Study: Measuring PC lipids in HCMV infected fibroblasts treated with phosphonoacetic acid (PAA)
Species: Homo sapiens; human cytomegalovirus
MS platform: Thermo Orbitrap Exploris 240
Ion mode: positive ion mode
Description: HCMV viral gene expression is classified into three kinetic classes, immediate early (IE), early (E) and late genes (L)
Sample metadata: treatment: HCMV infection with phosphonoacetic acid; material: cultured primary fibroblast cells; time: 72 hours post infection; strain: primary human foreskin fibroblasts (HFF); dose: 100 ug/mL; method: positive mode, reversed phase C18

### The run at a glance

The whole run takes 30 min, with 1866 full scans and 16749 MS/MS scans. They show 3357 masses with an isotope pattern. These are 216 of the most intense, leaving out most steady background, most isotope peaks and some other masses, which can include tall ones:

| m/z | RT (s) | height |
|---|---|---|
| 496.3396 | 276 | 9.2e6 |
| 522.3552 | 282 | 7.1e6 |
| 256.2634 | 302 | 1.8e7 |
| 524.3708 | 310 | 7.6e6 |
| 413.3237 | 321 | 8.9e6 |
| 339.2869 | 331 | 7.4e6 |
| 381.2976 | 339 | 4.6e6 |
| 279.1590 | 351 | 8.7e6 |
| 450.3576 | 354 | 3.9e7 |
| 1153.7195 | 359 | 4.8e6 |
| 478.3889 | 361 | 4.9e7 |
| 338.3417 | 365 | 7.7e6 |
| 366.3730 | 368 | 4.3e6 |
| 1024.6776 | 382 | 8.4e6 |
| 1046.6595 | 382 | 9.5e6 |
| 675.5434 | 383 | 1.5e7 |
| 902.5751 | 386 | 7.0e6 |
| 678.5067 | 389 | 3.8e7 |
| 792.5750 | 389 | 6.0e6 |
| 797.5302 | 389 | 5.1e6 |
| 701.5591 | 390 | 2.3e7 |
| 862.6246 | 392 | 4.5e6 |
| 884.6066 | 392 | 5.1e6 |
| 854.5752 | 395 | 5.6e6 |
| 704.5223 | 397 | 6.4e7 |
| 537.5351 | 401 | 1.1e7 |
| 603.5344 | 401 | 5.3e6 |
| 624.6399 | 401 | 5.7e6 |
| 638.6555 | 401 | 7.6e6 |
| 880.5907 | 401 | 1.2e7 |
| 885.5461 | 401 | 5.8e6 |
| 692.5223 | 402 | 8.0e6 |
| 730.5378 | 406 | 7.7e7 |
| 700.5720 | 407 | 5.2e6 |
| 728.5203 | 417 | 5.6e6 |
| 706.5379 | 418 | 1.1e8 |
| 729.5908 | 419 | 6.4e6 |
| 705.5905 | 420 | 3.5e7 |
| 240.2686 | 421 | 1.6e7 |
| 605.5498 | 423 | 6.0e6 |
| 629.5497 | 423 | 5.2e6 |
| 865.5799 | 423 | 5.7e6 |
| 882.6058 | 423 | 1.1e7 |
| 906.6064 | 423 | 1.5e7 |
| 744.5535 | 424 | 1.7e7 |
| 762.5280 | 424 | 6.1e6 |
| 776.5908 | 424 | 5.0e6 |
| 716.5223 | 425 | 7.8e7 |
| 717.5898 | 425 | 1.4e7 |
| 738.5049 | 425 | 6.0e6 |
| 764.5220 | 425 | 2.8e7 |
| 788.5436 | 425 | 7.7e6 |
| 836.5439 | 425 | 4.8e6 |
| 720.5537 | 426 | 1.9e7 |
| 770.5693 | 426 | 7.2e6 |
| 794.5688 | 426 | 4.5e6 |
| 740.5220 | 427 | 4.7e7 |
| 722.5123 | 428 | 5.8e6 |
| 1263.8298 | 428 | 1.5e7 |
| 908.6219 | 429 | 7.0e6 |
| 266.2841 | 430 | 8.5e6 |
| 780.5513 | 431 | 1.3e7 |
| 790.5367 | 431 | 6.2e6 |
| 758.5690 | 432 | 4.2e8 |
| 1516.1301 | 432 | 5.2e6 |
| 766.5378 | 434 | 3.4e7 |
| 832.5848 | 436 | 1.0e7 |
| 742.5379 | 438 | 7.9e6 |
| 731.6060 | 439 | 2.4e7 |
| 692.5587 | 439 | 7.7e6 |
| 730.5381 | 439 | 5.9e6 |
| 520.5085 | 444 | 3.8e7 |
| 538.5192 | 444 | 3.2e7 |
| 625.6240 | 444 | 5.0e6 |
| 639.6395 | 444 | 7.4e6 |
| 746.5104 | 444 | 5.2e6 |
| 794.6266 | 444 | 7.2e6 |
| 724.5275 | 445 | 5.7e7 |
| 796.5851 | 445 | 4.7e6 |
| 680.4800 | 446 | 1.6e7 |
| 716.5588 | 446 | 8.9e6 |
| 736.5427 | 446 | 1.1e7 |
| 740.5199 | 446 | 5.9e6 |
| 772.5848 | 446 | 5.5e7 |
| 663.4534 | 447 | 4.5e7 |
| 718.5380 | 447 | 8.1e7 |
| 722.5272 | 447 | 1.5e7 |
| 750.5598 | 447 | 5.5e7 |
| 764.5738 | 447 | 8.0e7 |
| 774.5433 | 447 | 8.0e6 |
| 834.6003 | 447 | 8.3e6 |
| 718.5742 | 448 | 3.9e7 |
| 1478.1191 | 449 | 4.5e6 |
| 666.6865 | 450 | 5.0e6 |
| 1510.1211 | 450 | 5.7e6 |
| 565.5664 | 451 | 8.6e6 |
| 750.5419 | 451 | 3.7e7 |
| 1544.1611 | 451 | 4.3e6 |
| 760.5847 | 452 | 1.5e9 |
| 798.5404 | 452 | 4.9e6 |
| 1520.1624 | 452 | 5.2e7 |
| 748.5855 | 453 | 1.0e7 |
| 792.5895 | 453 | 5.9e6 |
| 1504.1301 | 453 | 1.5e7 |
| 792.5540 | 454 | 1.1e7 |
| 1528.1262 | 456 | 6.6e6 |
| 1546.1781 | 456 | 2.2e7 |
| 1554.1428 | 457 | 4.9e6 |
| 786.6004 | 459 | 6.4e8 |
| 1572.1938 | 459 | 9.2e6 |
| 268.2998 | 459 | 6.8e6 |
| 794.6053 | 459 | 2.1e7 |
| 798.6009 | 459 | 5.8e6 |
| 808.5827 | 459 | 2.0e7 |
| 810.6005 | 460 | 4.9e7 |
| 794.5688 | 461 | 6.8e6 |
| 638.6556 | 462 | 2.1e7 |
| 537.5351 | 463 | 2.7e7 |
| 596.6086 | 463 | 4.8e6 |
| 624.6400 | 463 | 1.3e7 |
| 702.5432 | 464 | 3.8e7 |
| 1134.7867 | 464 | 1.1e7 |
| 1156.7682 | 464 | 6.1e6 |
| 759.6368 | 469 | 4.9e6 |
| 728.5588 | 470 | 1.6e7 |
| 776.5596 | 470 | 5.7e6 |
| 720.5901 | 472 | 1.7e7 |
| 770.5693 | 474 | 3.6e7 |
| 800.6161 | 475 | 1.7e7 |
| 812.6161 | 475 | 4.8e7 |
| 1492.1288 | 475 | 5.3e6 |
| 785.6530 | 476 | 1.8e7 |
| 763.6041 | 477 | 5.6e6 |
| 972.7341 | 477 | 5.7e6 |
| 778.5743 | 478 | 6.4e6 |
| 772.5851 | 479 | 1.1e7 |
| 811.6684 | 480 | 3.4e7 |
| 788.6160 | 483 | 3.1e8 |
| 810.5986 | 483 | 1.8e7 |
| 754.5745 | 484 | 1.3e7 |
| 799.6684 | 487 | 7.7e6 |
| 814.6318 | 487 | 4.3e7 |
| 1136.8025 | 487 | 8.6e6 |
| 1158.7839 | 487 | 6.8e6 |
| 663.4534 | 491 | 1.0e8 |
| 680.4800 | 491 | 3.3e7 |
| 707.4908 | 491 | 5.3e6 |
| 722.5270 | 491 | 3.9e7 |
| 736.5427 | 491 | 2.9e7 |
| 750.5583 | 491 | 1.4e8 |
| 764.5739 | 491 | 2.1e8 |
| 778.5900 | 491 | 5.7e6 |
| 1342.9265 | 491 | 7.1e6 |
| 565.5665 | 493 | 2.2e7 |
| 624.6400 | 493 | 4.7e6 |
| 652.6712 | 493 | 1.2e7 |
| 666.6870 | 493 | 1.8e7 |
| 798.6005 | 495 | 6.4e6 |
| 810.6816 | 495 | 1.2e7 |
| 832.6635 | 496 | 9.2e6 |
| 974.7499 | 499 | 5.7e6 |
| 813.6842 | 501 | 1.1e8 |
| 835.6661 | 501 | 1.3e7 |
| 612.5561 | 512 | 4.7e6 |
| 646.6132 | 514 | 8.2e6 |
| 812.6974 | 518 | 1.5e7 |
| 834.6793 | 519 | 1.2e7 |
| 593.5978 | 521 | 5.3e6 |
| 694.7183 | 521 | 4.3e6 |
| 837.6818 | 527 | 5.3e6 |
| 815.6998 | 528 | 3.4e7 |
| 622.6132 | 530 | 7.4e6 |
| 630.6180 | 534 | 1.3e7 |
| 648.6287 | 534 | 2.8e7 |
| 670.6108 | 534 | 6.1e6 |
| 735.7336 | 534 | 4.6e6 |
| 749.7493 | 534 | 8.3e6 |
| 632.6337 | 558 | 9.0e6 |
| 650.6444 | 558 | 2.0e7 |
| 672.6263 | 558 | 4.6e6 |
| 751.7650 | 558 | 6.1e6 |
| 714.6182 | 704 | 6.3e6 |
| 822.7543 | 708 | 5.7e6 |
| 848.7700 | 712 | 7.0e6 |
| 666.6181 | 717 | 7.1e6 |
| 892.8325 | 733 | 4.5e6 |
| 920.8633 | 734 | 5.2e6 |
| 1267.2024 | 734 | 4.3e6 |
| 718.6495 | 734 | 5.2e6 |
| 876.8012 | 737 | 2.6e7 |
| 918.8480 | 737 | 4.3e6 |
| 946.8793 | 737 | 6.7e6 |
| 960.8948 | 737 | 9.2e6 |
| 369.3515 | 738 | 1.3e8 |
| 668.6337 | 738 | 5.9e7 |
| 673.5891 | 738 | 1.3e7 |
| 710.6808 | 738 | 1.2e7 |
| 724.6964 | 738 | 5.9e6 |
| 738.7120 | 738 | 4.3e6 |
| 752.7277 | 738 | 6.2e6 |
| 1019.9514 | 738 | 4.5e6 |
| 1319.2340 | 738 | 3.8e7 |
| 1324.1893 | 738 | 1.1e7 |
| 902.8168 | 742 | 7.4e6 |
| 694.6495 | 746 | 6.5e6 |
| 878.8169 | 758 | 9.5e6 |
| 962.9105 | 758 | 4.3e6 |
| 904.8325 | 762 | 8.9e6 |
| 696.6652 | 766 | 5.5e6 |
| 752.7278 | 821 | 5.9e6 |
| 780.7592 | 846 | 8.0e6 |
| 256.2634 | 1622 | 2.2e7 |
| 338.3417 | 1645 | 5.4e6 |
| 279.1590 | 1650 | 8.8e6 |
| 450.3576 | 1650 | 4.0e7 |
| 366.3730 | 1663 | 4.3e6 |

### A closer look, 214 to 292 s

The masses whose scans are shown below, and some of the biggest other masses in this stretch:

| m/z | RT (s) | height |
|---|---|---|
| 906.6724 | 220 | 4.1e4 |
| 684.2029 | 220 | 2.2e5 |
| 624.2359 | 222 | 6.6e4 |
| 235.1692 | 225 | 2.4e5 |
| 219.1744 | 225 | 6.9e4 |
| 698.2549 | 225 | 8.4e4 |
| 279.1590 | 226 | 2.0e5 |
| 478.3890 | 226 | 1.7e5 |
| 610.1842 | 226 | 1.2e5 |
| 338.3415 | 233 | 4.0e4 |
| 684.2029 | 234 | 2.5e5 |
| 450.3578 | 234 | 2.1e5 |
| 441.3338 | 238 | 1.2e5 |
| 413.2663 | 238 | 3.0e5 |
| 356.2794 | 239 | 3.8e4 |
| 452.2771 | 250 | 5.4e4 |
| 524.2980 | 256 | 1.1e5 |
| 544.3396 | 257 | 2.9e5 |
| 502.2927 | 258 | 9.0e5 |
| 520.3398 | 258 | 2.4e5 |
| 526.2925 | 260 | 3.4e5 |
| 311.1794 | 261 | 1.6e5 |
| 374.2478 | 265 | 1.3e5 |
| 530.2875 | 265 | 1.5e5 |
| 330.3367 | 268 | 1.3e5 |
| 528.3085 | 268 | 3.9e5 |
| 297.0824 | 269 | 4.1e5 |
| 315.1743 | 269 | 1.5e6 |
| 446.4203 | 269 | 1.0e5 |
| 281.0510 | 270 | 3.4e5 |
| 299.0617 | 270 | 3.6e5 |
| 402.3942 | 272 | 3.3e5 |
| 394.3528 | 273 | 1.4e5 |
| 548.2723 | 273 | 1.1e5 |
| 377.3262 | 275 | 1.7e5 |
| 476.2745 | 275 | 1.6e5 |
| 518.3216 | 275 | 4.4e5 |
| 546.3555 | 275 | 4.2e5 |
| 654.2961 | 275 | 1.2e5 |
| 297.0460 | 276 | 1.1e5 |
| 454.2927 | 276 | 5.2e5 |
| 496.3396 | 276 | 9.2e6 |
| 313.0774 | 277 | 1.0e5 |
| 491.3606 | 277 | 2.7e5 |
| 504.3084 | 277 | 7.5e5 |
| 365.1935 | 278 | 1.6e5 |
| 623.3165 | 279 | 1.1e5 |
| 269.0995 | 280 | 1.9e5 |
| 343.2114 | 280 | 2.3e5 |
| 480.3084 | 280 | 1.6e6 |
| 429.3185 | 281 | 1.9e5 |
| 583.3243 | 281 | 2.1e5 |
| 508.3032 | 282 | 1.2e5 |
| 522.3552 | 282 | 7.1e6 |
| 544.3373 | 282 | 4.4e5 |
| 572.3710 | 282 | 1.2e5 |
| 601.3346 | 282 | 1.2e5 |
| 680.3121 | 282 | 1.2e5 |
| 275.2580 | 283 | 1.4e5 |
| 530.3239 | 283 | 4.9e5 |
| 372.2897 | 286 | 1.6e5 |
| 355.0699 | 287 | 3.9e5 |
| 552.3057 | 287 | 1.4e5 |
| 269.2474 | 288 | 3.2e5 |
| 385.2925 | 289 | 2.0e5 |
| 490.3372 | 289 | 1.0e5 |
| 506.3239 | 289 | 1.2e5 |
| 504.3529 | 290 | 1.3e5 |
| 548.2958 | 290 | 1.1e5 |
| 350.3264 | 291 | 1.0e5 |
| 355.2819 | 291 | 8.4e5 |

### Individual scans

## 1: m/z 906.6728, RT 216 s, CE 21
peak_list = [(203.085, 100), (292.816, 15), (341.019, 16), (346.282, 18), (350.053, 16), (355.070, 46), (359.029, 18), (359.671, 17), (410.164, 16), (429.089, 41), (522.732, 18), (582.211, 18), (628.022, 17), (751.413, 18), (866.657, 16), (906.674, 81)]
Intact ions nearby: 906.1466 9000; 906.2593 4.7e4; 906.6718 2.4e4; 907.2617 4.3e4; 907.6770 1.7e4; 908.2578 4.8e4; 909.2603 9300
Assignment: Tentative composition C45H96NO16+. This spectrum alone may not be enough to confirm it. The spectrum may be mixed.

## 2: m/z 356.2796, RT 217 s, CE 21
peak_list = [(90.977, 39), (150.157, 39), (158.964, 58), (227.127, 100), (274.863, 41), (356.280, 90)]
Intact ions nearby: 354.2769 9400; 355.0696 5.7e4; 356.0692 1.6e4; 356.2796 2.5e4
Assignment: Tentative composition C20H38NO4+.

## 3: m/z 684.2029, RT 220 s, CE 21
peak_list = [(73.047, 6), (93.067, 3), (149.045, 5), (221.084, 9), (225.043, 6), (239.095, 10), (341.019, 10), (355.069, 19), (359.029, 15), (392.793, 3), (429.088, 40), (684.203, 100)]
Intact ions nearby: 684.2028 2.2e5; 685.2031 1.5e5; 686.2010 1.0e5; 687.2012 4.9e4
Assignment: Likely siloxane background ion.

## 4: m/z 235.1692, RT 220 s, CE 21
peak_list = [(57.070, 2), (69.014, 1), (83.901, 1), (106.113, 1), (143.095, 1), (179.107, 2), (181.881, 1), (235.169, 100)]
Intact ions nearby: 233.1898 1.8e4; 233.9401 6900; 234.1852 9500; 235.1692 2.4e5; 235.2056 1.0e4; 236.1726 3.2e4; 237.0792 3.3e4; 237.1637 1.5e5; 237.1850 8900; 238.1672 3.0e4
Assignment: Tentative composition C15H23O2+.

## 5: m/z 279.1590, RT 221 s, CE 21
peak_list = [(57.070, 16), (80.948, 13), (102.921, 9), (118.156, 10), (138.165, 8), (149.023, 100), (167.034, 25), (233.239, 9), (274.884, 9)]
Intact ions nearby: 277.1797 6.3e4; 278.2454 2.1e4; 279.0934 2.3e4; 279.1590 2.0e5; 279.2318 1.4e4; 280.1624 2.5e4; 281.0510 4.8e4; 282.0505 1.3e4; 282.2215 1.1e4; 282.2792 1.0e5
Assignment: [M+H]+ of C16H22O4; best candidate, uncertain: MEHP, CCCCC(CC)COC(=O)c1ccccc1C(=O)O.
Possible structures for C16H22O4 [M+H]+ (probability): MEHP, CCCCC(CC)COC(=O)c1ccccc1C(=O)O, p=0.64; Octyl hydrogen phthalate, CCCCCCCCOC(=O)c1ccccc1C(=O)O, p=0.04; other, p=0.32
Annotated peaks: 57.070 C4H9+; 149.023 C8H5O3+; 167.034 C8H7O4+

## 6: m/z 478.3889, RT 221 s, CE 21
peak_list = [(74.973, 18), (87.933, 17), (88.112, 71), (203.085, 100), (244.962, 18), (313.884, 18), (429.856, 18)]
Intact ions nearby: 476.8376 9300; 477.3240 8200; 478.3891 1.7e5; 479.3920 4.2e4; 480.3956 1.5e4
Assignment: Tentative composition C29H52NO4+.

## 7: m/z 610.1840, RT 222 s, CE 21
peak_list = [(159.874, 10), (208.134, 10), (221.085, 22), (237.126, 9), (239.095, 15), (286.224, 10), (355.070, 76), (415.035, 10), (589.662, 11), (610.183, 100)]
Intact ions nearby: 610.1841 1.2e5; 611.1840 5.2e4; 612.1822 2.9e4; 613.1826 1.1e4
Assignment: Likely siloxane background ion. A better scan would help confirm this.

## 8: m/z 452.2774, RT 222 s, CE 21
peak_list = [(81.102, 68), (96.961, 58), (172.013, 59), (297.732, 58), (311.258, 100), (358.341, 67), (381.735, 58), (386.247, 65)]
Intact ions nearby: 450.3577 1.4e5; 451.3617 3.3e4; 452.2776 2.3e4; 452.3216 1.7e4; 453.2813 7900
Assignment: [M+H]+ of LPE 16:1, C21H42NO7P (rule-based lipid annotation).
Annotated peaks: 311.258 C19H35O3+

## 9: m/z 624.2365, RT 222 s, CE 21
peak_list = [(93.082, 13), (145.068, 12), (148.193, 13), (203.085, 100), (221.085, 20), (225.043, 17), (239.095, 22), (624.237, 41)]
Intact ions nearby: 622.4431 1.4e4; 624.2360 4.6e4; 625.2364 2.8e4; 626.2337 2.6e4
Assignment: Formula candidates: C30H37F3N3O6S+ 0.18. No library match.

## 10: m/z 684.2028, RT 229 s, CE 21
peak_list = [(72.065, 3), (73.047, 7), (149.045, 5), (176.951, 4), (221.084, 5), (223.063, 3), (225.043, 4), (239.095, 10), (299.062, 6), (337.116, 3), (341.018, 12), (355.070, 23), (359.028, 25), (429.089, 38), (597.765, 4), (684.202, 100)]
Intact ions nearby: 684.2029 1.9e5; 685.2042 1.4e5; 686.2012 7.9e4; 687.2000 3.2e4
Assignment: Likely siloxane background ion.

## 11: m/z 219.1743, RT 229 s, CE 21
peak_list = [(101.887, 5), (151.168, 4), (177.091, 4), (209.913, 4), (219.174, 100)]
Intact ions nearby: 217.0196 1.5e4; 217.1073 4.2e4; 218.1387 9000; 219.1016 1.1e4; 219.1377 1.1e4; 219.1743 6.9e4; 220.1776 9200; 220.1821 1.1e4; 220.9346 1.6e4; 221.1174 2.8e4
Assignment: Tentative composition C15H23O+. A better scan would help confirm this.

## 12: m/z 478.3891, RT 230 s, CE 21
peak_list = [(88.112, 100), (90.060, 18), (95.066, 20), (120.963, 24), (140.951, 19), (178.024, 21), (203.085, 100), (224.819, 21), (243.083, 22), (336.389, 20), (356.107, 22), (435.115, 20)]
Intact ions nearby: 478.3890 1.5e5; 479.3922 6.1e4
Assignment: Tentative composition C29H52NO4+.

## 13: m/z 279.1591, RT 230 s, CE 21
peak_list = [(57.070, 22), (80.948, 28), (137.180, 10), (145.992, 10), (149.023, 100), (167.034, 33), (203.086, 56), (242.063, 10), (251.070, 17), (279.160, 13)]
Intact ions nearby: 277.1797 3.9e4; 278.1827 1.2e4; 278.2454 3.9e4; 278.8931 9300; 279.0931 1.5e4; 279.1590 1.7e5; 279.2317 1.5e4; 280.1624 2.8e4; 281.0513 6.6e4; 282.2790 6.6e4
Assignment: Likely formula C16H22O4 ([M+H]+, ion C16H23O4+). A better scan would help confirm this.
Possible structures for C16H22O4 [M+H]+ (probability): Diisobutyl phthalate, CC(C)COC(=O)c1ccccc1C(=O)OCC(C)C, p=0.24; O=C1CCC2(CC1)OOC1(O2)C2CC3CC(C2)CC1C3, p=0.03; Octyl hydrogen phthalate, CCCCCCCCOC(=O)c1ccccc1C(=O)O, p=0.03; other, p=0.70
Annotated peaks: 57.070 C4H9+; 149.023 C8H5O3+; 167.034 C8H7O4+; 279.160 precursor

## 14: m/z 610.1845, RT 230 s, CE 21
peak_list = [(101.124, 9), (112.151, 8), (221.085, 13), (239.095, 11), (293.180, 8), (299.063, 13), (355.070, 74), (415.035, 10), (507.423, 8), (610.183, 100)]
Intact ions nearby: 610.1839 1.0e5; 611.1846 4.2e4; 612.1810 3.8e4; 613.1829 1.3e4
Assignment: Likely siloxane background ion.

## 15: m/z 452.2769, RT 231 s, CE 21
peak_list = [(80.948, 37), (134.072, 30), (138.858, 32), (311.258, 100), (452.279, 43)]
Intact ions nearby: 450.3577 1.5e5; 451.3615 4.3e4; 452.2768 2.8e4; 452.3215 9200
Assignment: Probably LPE 16:1, C21H42NO7P, as [M+H]+.
Annotated peaks: 311.258 C19H35O3+; 452.279 precursor

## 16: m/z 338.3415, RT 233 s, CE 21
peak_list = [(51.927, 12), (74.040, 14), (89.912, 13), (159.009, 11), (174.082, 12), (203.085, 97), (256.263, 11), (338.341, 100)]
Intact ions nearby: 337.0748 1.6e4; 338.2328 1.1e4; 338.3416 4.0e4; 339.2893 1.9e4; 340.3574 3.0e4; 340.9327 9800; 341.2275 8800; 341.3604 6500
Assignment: Tentative composition C22H44NO+. A better scan would help confirm this. Some main peaks are unassigned, so the spectrum may be mixed.

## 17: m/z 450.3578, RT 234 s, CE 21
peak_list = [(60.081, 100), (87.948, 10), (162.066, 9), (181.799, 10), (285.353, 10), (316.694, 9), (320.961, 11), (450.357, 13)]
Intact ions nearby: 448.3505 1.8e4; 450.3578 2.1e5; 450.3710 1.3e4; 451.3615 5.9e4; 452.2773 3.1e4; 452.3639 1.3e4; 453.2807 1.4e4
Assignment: Tentative composition C27H48NO4+.
Annotated peaks: 60.081 C3H10N+; 450.357 precursor

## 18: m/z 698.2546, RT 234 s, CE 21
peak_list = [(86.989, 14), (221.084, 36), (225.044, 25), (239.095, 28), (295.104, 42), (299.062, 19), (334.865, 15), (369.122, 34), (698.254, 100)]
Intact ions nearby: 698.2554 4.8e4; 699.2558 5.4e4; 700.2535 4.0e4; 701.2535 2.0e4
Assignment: Likely siloxane background ion. A better scan would help confirm this.

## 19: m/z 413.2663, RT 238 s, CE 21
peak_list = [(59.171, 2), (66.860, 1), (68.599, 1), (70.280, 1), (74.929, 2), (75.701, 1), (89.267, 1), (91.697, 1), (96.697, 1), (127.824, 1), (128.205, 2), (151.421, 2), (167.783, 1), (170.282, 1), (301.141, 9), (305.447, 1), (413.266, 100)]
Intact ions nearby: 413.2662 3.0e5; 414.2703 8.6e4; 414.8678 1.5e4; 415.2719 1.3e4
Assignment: Composition C24H38NaO4+; not identified further. A better scan would help confirm this.

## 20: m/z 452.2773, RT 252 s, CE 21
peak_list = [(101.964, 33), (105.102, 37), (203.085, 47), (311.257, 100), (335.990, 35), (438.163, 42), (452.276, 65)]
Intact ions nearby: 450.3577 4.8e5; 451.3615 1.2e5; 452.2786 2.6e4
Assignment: Lipid: LPE 16:1 (C21H42NO7P, [M+H]+). Double-bond position and branching are not determined.
Annotated peaks: 203.085 C16H11+; 452.276 precursor

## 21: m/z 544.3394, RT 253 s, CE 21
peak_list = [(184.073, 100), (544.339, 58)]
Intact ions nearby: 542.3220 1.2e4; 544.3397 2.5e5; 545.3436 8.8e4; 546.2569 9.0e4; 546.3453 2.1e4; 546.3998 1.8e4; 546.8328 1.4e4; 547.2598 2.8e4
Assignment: Level 3: LPC 20:4 | C28H50NO7P | [M+H]+.
Annotated peaks: 184.073 C5H15NO4P+; 544.339 precursor

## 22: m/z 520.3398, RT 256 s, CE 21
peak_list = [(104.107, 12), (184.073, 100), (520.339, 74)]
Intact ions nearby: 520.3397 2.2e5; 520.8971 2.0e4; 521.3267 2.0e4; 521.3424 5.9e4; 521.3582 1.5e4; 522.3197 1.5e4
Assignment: Fragments are those of a lysophosphatidylcholine. Mass fits LPC 18:2, C26H50NO7P, as [M+H]+. Double-bond position and branching are not determined.
Annotated peaks: 104.107 C5H14NO+; 184.073 C5H15NO4P+; 520.339 precursor

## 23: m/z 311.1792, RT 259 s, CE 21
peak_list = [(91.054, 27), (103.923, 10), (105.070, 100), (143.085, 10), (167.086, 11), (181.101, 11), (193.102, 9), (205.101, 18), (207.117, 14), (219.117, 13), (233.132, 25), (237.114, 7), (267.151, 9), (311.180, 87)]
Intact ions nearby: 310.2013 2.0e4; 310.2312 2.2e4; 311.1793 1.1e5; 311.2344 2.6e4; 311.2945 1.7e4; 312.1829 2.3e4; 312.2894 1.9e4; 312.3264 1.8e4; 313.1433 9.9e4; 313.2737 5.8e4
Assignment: Level 4: C24H23+.
Annotated peaks: 91.054 C7H7+; 105.070 C8H9+; 143.085 C11H11+; 167.086 C13H11+; 181.101 C14H13+; 193.102 C15H13+; 205.101 C16H13+; 207.117 C16H15+; 219.117 C17H15+ (loss of C7H8); 233.132 C18H17+ (loss of C6H6); 311.180 precursor

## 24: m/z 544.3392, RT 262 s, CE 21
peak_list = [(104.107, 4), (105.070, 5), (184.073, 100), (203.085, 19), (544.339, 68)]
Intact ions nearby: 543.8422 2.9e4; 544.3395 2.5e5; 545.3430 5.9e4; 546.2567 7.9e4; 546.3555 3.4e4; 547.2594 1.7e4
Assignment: Fragments are those of a lysophosphatidylcholine. Mass fits LPC 20:4, C28H50NO7P, as [M+H]+. Double-bond position and branching are not determined.
Annotated peaks: 104.107 C5H14NO+; 105.070 C8H9+; 184.073 C5H15NO4P+; 203.085 C16H11+; 544.339 precursor

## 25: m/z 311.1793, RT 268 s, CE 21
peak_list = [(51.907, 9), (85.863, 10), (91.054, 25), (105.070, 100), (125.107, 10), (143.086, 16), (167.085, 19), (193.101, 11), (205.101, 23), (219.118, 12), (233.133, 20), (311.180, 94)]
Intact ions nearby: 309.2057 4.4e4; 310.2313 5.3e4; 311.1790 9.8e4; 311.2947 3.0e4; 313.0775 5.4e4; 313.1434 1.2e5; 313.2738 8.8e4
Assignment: Formula only (level 4): ion C24H23+; adduct uncertain.
Annotated peaks: 91.054 C7H7+; 105.070 C8H9+; 143.086 C11H11+; 167.085 C13H11+; 193.101 C15H13+; 205.101 C16H13+; 233.133 C18H17+ (loss of C6H6); 311.180 precursor

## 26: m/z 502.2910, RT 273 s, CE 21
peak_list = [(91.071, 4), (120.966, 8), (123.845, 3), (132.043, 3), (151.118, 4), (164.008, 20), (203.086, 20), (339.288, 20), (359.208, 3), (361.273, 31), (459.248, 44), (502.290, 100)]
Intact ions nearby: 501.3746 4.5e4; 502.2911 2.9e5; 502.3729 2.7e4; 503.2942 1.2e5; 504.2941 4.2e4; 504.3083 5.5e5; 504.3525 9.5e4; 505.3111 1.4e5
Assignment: Likely formula C23H46NO7P ([M+Na]+, ion C23H46NNaO7P+).
Annotated peaks: 132.043 C8H6NO+; 164.008 C2H8NNaO4P+; 203.086 C16H11+; 339.288 C21H39O3+; 459.248 C21H41NaO7P+ (loss of C2H5N); 502.290 precursor

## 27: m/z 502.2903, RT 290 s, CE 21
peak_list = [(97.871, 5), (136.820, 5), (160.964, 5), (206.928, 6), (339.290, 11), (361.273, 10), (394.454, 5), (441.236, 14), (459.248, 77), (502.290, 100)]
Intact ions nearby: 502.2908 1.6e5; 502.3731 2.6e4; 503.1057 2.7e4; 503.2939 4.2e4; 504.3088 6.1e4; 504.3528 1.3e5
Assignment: Likely formula C23H46NO7P ([M+Na]+, ion C23H46NNaO7P+).
Annotated peaks: 160.964 C4H2O5P+; 339.290 C21H39O3+; 441.236 C21H39NaO6P+ (loss of C2H7NO); 459.248 C21H41NaO7P+ (loss of C2H5N); 502.290 precursor

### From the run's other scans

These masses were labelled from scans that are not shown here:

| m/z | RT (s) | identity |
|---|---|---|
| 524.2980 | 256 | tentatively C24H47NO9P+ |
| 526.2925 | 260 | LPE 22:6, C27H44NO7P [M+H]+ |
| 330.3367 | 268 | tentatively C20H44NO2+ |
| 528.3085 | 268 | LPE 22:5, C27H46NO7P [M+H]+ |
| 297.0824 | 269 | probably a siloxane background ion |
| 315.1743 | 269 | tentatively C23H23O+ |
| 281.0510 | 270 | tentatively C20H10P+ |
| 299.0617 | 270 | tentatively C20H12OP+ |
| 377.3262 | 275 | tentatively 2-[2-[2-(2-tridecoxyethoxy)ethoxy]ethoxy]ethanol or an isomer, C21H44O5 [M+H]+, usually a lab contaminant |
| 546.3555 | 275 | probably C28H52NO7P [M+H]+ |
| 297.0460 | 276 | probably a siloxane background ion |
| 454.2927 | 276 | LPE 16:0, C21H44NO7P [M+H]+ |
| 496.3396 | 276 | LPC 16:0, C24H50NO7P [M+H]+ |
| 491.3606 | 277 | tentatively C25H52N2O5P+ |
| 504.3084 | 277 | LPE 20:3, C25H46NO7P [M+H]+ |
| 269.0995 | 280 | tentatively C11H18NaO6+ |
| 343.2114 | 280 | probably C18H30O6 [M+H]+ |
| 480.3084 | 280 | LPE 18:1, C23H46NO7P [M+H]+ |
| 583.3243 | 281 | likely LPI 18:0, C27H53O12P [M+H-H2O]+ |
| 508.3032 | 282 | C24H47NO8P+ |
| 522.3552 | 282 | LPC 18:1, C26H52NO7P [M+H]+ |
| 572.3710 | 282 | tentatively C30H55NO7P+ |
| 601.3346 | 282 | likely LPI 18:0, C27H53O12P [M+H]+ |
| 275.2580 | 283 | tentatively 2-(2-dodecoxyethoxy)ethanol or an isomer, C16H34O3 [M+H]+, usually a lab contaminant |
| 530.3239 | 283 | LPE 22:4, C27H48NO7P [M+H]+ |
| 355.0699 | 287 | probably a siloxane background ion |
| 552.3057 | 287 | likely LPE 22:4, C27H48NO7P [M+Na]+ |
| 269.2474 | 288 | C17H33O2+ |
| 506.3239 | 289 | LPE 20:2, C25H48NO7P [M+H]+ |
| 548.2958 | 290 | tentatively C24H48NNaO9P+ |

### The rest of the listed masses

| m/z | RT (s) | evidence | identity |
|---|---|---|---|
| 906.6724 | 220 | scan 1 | tentatively C45H96NO16+ (the spectrum may be mixed) |
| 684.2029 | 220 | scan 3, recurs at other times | probably a siloxane background ion (perhaps background, or a peak's tail) |
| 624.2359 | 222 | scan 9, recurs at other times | not assigned (perhaps background, or a peak's tail) |
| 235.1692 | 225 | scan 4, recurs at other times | tentatively C15H23O2+ (perhaps background, or a peak's tail) |
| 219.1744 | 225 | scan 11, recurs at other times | tentatively C15H23O+ (perhaps background, or a peak's tail) |
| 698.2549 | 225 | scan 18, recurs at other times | probably a siloxane background ion (perhaps background, or a peak's tail) |
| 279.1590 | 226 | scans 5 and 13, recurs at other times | tentatively MEHP, C16H22O4 [M+H]+, usually a lab contaminant (perhaps background, or a peak's tail) |
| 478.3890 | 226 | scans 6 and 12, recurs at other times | tentatively C29H52NO4+ (perhaps background, or a peak's tail) |
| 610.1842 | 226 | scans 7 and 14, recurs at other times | probably a siloxane background ion (perhaps background, or a peak's tail) |
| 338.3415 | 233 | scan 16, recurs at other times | tentatively C22H44NO+ (the spectrum may be mixed) (perhaps background, or a peak's tail) |
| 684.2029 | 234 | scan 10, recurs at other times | probably a siloxane background ion (perhaps background, or a peak's tail) |
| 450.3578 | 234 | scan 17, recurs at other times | tentatively C27H48NO4+ (perhaps background, or a peak's tail) |
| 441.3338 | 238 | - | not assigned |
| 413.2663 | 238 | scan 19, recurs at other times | probably C24H38NaO4+ (perhaps background, or a peak's tail) |
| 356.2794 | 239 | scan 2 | tentatively C20H38NO4+ |
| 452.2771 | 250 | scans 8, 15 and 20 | LPE 16:1, C21H42NO7P [M+H]+ |
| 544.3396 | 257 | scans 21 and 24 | LPC 20:4, C28H50NO7P [M+H]+ |
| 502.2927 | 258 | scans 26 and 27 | probably C23H46NO7P [M+Na]+ |
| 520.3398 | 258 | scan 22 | LPC 18:2, C26H50NO7P [M+H]+ |
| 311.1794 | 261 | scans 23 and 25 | C24H23+ |
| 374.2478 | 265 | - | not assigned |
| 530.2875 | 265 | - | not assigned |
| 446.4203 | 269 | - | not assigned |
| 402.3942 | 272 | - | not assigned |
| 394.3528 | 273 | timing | probably [M+NH4]+ of the molecule that gives 377.3262 (C21H44O5), usually a lab contaminant |
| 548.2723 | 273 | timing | probably [M+2Na-H]+ of the molecule that gives 504.3084 (LPE 20:3) |
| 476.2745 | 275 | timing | probably [M+Na]+ of the molecule that gives 454.2927 (LPE 16:0) |
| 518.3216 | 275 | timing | probably [M+Na]+ of the molecule that gives 496.3396 (LPC 16:0) |
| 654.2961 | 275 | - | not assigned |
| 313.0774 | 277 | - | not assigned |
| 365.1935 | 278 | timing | probably [M+Na]+ of the molecule that gives 343.2114 (C18H30O6) |
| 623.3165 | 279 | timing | probably [M+Na]+ of the molecule that gives 601.3346 (likely LPI 18:0) |
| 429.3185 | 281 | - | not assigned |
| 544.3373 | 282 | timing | probably [M+Na]+ of the molecule that gives 522.3552 (LPC 18:1) |
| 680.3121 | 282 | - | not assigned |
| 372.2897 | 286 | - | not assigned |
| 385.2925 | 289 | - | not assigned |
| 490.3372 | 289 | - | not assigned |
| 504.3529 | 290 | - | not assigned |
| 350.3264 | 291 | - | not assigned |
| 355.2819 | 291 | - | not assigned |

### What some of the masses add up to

- At 275 s, 2 masses probably come from one molecule, tentatively 2-[2-[2-(2-tridecoxyethoxy)ethoxy]ethoxy]ethanol or an isomer (C21H44O5), usually a lab contaminant: 377.3262 [M+H]+ and 394.3528 [M+NH4]+.
- At 276 s, 2 masses probably come from one molecule, LPC 16:0 (C24H50NO7P): 496.3396 [M+H]+ and 518.3216 [M+Na]+.
- At 276 s, 2 masses probably come from one molecule, LPE 16:0 (C21H44NO7P): 454.2927 [M+H]+ and 476.2745 [M+Na]+.
- At 277 s, 2 masses probably come from one molecule, LPE 20:3 (C25H46NO7P): 504.3084 [M+H]+ and 548.2723 [M+2Na-H]+.
- At 280 s, 2 masses probably come from one molecule, C18H30O6: 343.2114 [M+H]+ and 365.1935 [M+Na]+.
- At 282 s, 2 masses probably come from one molecule, LPC 18:1 (C26H52NO7P): 522.3552 [M+H]+ and 544.3373 [M+Na]+.
- At 282 s, 2 masses probably come from one molecule, likely LPI 18:0 (C27H53O12P): 601.3346 [M+H]+ and 623.3165 [M+Na]+.